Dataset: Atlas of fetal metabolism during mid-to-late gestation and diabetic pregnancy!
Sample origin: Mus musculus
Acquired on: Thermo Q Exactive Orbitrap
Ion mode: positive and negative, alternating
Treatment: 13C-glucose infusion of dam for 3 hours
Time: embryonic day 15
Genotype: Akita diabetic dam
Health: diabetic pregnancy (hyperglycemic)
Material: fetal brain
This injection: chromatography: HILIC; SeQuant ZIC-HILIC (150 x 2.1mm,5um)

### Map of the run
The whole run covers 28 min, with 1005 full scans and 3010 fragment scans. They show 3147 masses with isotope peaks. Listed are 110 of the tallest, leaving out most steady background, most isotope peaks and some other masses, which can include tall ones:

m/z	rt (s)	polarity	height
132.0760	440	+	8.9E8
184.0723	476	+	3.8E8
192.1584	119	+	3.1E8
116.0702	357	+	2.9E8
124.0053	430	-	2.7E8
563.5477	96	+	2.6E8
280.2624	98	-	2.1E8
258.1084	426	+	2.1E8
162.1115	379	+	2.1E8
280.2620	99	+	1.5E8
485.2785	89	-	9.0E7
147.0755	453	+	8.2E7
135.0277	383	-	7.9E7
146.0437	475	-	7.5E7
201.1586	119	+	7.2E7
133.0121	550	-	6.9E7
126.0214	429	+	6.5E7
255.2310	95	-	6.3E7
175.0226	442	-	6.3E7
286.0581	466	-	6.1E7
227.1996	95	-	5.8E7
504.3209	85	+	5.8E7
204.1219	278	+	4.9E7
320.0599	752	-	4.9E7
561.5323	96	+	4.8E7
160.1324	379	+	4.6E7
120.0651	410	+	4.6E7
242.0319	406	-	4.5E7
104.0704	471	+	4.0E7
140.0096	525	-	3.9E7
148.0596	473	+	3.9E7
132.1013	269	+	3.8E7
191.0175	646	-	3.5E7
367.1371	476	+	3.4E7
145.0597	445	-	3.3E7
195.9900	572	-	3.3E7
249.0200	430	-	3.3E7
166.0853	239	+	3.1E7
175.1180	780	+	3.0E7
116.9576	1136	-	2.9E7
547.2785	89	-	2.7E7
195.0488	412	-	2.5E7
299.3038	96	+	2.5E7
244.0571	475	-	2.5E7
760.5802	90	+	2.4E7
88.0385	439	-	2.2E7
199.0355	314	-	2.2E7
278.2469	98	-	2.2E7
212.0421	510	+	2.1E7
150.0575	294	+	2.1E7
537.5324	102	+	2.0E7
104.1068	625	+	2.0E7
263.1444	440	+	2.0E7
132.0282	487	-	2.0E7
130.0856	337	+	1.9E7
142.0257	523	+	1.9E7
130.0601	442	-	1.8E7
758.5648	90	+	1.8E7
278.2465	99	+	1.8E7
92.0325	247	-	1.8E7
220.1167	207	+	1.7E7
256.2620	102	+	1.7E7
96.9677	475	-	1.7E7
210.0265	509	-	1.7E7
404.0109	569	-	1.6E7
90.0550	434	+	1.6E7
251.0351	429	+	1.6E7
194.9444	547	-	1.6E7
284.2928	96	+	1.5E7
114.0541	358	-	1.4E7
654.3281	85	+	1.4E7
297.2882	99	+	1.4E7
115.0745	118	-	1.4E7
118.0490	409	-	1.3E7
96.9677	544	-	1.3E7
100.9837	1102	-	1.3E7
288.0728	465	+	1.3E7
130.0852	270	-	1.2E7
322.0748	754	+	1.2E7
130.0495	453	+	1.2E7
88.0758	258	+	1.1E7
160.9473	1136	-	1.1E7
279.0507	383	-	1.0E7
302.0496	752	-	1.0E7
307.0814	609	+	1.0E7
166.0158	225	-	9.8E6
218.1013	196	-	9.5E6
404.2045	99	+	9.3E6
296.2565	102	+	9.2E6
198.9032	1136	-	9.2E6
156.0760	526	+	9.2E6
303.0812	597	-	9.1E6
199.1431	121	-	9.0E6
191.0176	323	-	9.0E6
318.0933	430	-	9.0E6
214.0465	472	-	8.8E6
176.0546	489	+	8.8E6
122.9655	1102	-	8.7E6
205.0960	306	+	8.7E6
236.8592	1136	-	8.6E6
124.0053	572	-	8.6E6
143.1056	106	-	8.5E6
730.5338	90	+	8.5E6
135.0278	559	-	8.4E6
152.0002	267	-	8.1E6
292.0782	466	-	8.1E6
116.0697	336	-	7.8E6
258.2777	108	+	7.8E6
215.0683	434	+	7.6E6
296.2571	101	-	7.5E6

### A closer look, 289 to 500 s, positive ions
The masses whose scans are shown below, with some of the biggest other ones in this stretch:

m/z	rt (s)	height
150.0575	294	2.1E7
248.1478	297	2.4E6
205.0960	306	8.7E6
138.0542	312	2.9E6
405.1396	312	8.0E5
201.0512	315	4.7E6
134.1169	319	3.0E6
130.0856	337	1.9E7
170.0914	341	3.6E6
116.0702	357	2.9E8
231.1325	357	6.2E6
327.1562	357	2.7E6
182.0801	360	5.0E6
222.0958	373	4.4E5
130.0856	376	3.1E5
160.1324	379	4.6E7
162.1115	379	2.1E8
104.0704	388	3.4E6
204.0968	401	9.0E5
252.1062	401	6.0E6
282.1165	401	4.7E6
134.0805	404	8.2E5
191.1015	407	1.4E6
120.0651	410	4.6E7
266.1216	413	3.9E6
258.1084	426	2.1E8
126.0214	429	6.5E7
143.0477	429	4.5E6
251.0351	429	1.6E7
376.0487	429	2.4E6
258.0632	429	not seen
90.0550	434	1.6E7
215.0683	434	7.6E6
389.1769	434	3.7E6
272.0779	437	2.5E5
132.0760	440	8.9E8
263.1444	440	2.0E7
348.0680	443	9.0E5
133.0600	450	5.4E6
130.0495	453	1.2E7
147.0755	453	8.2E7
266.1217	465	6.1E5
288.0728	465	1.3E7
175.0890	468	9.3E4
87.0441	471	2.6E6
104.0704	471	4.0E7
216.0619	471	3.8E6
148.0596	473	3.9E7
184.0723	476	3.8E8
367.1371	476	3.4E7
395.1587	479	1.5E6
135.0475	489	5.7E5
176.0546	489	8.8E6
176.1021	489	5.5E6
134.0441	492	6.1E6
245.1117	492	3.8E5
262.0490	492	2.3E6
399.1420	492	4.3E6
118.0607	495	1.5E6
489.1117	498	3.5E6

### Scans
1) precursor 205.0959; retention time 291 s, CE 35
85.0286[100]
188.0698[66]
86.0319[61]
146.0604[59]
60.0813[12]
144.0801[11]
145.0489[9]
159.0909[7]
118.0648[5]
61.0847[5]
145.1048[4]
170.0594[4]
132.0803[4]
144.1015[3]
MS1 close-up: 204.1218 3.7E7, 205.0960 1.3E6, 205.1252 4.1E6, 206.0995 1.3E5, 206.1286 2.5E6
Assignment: Likely Tryptophan, NC(Cc1c[nH]c2ccccc12)C(=O)O (C11H12N2O2, [M+H]+). Estimated probability 0.80. Likely class: Indoles and derivatives. The spectrum may be mixed.
Candidates for C11H12N2O2 [M+H]+, with the chance of each:
Tryptophan, NC(Cc1c[nH]c2ccccc12)C(=O)O: 0.80
other: 0.20
Peak assignments:
85.0286 = C4H5O2+
118.0648 = C8H8N+ (piece *c1c[nH]c2ccccc12)
144.0801 = C10H10N+
146.0604 = C9H8NO+
159.0909 = C10H11N2+ tryptophan immonium
188.0698 = C11H10NO2+

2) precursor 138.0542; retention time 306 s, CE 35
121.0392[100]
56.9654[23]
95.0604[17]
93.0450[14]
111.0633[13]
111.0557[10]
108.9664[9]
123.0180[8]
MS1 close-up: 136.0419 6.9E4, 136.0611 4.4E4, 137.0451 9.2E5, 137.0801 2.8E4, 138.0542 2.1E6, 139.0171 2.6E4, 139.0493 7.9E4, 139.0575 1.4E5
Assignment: Ion formula probably C7H8NO2+. Some main peaks are unassigned, so the spectrum may be mixed.

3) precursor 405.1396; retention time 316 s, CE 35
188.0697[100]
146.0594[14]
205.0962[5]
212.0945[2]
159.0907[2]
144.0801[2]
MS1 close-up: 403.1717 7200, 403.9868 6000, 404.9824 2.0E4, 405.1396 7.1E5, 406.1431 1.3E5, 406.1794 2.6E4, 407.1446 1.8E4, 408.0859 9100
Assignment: Candidate ion formulas, none certain: C21H22N2NaO5+ 0.85; C18H21N4O7+ 0.09. If right, neutral C21H22N2O5, [M+Na]+. Assuming C21H22N2NaO5+: fragments: 205.0962 C11H13N2O2+, 188.0697 C11H10NO2+, 146.0594 C9H8NO+.

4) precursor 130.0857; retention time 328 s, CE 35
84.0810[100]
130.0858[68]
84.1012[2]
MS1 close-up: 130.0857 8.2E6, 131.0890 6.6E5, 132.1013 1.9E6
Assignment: Likely formula C6H11NO2 ([M+H]+, ion C6H12NO2+). Estimated probability 0.77.
Candidates for C6H11NO2 [M+H]+, with the chance of each:
cycloleucine, NC1(C(=O)O)CCCC1: 0.11
Pipecolic acid, O=C(O)C1CCCCN1: 0.03
other: 0.86
Peak assignments:
84.0810 = C5H10N+
130.0858 = C6H12NO2+ precursor

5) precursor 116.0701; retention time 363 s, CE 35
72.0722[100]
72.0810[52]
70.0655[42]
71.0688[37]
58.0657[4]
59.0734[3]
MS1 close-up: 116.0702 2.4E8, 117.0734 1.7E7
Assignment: Ion formula probably C5H10NO2+. Some main peaks are unassigned, so the spectrum may be mixed.

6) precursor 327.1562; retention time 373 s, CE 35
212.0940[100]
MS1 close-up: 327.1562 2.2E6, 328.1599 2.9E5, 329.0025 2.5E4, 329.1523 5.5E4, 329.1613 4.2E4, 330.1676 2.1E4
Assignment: Candidate ion formulas, none certain: C12H27N2O6S+ 0.78. If right, neutral C12H26N2O6S, [M+H]+.

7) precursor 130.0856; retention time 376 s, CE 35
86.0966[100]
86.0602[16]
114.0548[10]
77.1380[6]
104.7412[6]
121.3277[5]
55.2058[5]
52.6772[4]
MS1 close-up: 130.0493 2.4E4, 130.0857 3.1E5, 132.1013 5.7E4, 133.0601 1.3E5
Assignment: Composition C6H12NO2+; not identified further. Estimated probability 1.00.
Peak assignments:
86.0602 = C4H8NO+
86.0966 = C5H12N+
114.0548 = C5H8NO2+

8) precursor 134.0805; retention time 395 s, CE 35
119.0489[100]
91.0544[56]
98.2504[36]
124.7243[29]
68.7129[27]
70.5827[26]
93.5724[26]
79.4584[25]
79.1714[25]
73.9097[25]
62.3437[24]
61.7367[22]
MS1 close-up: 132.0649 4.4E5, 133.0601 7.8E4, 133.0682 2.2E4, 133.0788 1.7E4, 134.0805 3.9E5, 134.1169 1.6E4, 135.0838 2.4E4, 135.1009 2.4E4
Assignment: Composition C5H12NO3+; not identified further. Some main peaks are unassigned, so the spectrum may be mixed.

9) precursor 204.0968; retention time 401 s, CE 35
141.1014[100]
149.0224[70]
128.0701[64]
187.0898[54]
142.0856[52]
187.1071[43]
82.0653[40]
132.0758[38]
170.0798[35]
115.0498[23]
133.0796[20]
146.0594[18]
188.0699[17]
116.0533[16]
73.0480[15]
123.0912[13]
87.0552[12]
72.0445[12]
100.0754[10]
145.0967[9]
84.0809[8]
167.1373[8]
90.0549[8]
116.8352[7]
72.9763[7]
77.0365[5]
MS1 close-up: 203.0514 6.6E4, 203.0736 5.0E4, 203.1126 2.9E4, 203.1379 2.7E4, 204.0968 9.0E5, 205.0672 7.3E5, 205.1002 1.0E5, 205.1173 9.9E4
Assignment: Fragments with one fitting formula: 145.0967 C6H13N2O2+, 115.0498 C4H7N2O2+, 90.0549 C3H8NO2+, 87.0552 C3H7N2O+, 72.0445 C3H6NO+.

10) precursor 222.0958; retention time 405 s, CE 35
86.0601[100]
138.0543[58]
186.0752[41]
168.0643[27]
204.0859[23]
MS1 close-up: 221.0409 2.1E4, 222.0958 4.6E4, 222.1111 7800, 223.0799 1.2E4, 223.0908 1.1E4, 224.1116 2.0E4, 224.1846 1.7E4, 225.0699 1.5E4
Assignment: Likely formula C8H15NO6 ([M+H]+, ion C8H16NO6+). Estimated probability 0.85.
Candidates for C8H15NO6 [M+H]+, with the chance of each:
N-Acetyl-D-Mannosamine, CC(=O)NC(C=O)C(O)C(O)C(O)CO: 0.11
other: 0.89
Peak assignments:
86.0601 = C4H8NO+
138.0543 = C7H8NO2+
168.0643 = C8H10NO3+
186.0752 = C8H12NO4+
204.0859 = C8H14NO5+

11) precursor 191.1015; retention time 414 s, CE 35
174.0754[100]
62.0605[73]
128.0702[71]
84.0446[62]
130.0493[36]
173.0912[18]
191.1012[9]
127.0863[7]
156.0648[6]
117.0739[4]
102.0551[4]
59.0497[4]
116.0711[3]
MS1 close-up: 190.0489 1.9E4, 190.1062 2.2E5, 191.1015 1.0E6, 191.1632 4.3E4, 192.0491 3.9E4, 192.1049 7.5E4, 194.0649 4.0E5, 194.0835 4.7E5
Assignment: Tentatively n5-(2-hydroxyethyl)-l-glutamine, NC(CCC(=O)NCCO)C(=O)O (C7H14N2O4, [M+H]+). Estimated probability 0.65. Likely class: Carboxylic acids and derivatives.
Candidates for C7H14N2O4 [M+H]+, with the chance of each:
n5-(2-hydroxyethyl)-l-glutamine, NC(CCC(=O)NCCO)C(=O)O: 0.65
2-amino-5-(2-aminoethoxy)-5-oxopentanoic acid, NCCOC(=O)CCC(N)C(=O)O: 0.12
other: 0.23
Peak assignments:
62.0605 = C2H8NO+
84.0446 = C4H6NO+
127.0863 = C6H11N2O+
128.0702 = C6H10NO2+
130.0493 = C5H8NO3+
156.0648 = C7H10NO3+
173.0912 = C7H13N2O3+
174.0754 = C7H12NO4+
191.1012 = C7H15N2O4+ precursor

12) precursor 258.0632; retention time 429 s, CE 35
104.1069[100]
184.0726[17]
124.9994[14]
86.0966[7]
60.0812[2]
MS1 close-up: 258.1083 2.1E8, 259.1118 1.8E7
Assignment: Fragments with one fitting formula: 104.1069 C5H14NO+, 86.0966 C5H12N+. Commonly read as 104.1069 (choline), though other structures fit. Candidate ion formulas, none certain: C7H18NO5P2+ 0.08.

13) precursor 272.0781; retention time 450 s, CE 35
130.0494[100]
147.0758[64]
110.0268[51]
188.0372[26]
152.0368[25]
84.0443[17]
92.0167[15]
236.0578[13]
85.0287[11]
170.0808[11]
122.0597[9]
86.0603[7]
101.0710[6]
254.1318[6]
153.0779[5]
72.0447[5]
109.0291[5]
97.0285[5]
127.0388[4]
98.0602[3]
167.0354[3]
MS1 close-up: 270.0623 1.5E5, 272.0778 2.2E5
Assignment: Neutral losses: 2 H2O to 236.0578, C6H10O5 to 110.0268, C6H12O6 to 92.0167. Fragments with one fitting formula: 170.0808 C8H12NO3+, 130.0494 C5H8NO3+, 101.0710 C4H9N2O+, 86.0603 C4H8NO+, 85.0287 C4H5O2+, 84.0443 C4H6NO+. Commonly read as 84.0443 (glutamate or glutamine fragment), though other structures fit.

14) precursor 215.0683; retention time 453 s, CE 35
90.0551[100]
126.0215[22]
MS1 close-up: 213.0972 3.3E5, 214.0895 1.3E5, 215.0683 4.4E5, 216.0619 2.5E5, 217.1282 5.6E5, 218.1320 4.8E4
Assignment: Candidate ion formulas, none certain: C5H15N2O5S+ 0.53. If right, neutral C5H14N2O5S, [M+H]+. Assuming C5H15N2O5S+: assigned product ions: 126.0215 C2H8NO3S+, 90.0551 C3H8NO2+.

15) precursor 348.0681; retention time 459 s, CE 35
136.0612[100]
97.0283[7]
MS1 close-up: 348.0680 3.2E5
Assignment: Likely adenosine 5'-monophosphate, Nc1ncnc2c1ncn2C1OC(COP(=O)(O)O)C(O)C1O (C10H14N5O7P, [M+H]+). Estimated probability 0.78. Likely class: Purine nucleotides.
Candidates for C10H14N5O7P [M+H]+, with the chance of each:
adenosine 5'-monophosphate, Nc1ncnc2c1ncn2C1OC(COP(=O)(O)O)C(O)C1O: 0.78
2'-Adenylic acid, Nc1ncnc2c1ncn2C1OC(CO)C(O)C1OP(=O)(O)O: 0.04
other: 0.18
Peak assignments:
97.0283 = C5H5O2+
136.0612 = C5H6N5+ protonated adenine

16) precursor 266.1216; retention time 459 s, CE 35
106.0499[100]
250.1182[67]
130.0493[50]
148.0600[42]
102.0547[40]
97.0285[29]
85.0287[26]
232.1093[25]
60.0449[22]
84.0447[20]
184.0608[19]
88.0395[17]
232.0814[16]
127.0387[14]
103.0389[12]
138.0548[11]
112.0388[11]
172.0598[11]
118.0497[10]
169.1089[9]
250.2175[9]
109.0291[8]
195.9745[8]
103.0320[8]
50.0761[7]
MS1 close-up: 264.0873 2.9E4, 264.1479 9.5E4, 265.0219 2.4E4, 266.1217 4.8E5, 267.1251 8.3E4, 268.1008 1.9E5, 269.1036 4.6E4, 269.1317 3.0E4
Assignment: Fragments with one fitting formula: 138.0548 C7H8NO2+, 130.0493 C5H8NO3+, 118.0497 C4H8NO3+, 112.0388 C5H6NO2+, 106.0499 C3H8NO3+, 103.0389 C4H7O3+, 102.0547 C4H8NO2+, 97.0285 C5H5O2+, 88.0395 C3H6NO2+, 85.0287 C4H5O2+, 84.0447 C4H6NO+, 60.0449 C2H6NO+. Commonly read as 84.0447 (glutamate or glutamine fragment), though other structures fit.

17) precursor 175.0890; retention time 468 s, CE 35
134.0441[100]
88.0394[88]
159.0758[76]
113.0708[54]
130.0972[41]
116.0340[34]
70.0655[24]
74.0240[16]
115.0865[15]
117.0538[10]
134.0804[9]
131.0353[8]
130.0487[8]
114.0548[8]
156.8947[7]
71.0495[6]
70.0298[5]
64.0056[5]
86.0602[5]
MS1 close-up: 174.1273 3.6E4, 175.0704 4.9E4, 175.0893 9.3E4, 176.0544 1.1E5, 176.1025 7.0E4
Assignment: Fragments with one fitting formula: 115.0865 C5H11N2O+, 113.0708 C5H9N2O+, 86.0602 C4H8NO+, 71.0495 C4H7O+, 70.0655 C4H8N+. Commonly read as 70.0655 (proline immonium), though other structures fit.

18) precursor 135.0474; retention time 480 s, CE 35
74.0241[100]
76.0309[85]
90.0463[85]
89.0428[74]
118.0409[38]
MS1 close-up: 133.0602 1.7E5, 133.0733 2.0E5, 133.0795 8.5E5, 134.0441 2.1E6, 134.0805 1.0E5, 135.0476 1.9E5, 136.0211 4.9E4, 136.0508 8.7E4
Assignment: Composition C4H8NO4+; not identified further. The selected precursor is its M+1 isotope peak.

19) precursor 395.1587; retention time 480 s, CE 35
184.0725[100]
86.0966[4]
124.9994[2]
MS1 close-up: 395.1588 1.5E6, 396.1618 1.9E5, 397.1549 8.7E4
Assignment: Candidate ion formulas, none certain: C14H29N4O5P2+ 0.38.

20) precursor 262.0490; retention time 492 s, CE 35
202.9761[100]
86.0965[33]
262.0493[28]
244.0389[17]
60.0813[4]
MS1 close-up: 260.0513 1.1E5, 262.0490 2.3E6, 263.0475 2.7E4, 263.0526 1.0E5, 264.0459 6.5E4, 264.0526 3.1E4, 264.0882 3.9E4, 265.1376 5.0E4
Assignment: Neutral losses: H2O to 244.0389, C3H9N to 202.9761. Fragments with one fitting formula: 86.0965 C5H12N+. Candidate ion formulas, none certain: C6H17NO6PS+ 0.29; C11H13NNaO3S+ 0.26; C10H14Cl2N3O+ 0.13.

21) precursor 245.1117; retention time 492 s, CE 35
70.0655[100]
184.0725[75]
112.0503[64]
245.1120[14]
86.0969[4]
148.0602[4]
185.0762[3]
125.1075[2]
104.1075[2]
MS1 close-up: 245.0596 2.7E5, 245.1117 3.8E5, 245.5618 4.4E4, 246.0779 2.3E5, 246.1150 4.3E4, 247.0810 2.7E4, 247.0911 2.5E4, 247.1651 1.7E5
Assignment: Fragments with one fitting formula: 112.0503 C4H6N3O+, 70.0655 C4H8N+. Commonly read as 70.0655 (proline immonium), though other structures fit.

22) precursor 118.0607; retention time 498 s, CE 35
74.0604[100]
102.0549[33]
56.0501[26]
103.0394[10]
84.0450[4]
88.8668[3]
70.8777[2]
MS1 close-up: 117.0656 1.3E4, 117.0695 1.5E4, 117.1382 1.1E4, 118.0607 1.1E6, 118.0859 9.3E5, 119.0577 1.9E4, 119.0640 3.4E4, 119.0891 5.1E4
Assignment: Likely formula C3H7N3O2 ([M+H]+, ion C3H8N3O2+).

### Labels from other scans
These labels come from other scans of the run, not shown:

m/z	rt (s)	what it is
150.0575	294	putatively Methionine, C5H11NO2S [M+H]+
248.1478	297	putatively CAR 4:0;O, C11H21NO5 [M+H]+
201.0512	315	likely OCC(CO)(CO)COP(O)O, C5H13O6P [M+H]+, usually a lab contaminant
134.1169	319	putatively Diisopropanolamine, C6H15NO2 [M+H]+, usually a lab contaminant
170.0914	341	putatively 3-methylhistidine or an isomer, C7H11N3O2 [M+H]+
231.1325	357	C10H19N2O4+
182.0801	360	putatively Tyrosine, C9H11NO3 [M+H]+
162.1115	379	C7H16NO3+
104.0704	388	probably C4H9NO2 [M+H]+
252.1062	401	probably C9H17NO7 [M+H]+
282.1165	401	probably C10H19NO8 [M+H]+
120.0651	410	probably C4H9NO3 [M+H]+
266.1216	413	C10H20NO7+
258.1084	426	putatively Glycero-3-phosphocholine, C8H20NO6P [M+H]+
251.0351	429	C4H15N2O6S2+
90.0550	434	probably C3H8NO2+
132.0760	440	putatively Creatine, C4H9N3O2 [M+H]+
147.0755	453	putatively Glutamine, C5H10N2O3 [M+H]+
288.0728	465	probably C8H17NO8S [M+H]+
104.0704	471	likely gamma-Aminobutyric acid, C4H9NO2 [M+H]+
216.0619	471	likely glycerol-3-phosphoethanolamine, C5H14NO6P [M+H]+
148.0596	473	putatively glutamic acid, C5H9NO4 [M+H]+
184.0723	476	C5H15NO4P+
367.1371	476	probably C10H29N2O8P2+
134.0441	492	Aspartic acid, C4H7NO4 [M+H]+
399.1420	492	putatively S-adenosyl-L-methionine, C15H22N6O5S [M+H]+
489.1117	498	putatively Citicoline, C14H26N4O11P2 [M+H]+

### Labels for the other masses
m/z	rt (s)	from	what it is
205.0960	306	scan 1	likely Tryptophan, C11H12N2O2 [M+H]+ (the spectrum may be mixed)
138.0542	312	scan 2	tentatively C7H8NO2+ (the spectrum may be mixed)
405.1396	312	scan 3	unlabelled
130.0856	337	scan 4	probably C6H11NO2 [M+H]+
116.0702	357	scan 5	tentatively C5H10NO2+ (the spectrum may be mixed)
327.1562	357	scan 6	unlabelled
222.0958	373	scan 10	probably C8H15NO6 [M+H]+
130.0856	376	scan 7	C6H12NO2+
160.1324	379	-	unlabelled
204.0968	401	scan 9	unlabelled
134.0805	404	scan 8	probably C5H12NO3+ (the spectrum may be mixed)
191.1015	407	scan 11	tentatively n5-(2-hydroxyethyl)-l-glutamine, C7H14N2O4 [M+H]+
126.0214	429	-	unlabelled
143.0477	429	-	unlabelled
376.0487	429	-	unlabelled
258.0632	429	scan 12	unlabelled
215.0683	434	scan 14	unlabelled
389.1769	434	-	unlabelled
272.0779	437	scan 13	unlabelled
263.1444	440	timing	probably [2M+H]+ of the molecule that gives 132.0760 (putatively Creatine)
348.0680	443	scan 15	likely adenosine 5'-monophosphate, C10H14N5O7P [M+H]+
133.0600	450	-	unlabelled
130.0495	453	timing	probably [M+H-NH3]+ of the molecule that gives 147.0755 (putatively Glutamine)
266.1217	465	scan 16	unlabelled
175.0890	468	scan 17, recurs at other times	unlabelled (perhaps background, or a peak's tail)
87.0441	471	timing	probably [M+H-NH3]+ of the molecule that gives 104.0704 (likely gamma-Aminobutyric acid)
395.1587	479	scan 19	unlabelled
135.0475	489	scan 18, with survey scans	probably an isotope peak of 134.0441
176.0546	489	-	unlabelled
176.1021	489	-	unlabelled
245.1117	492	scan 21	unlabelled
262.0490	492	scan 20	unlabelled
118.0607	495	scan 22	probably C3H7N3O2 [M+H]+

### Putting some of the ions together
- At 440 s, 2 masses probably come from one molecule, putatively Creatine (C4H9N3O2): 132.0760 [M+H]+ and 263.1444 [2M+H]+.
- At 453 s, 2 masses probably come from one molecule, putatively Glutamine (C5H10N2O3): 147.0755 [M+H]+ and 130.0495 [M+H-NH3]+.
- At 471 s, 2 masses probably come from one molecule, likely gamma-Aminobutyric acid (C4H9NO2): 104.0704 [M+H]+ and 87.0441 [M+H-NH3]+.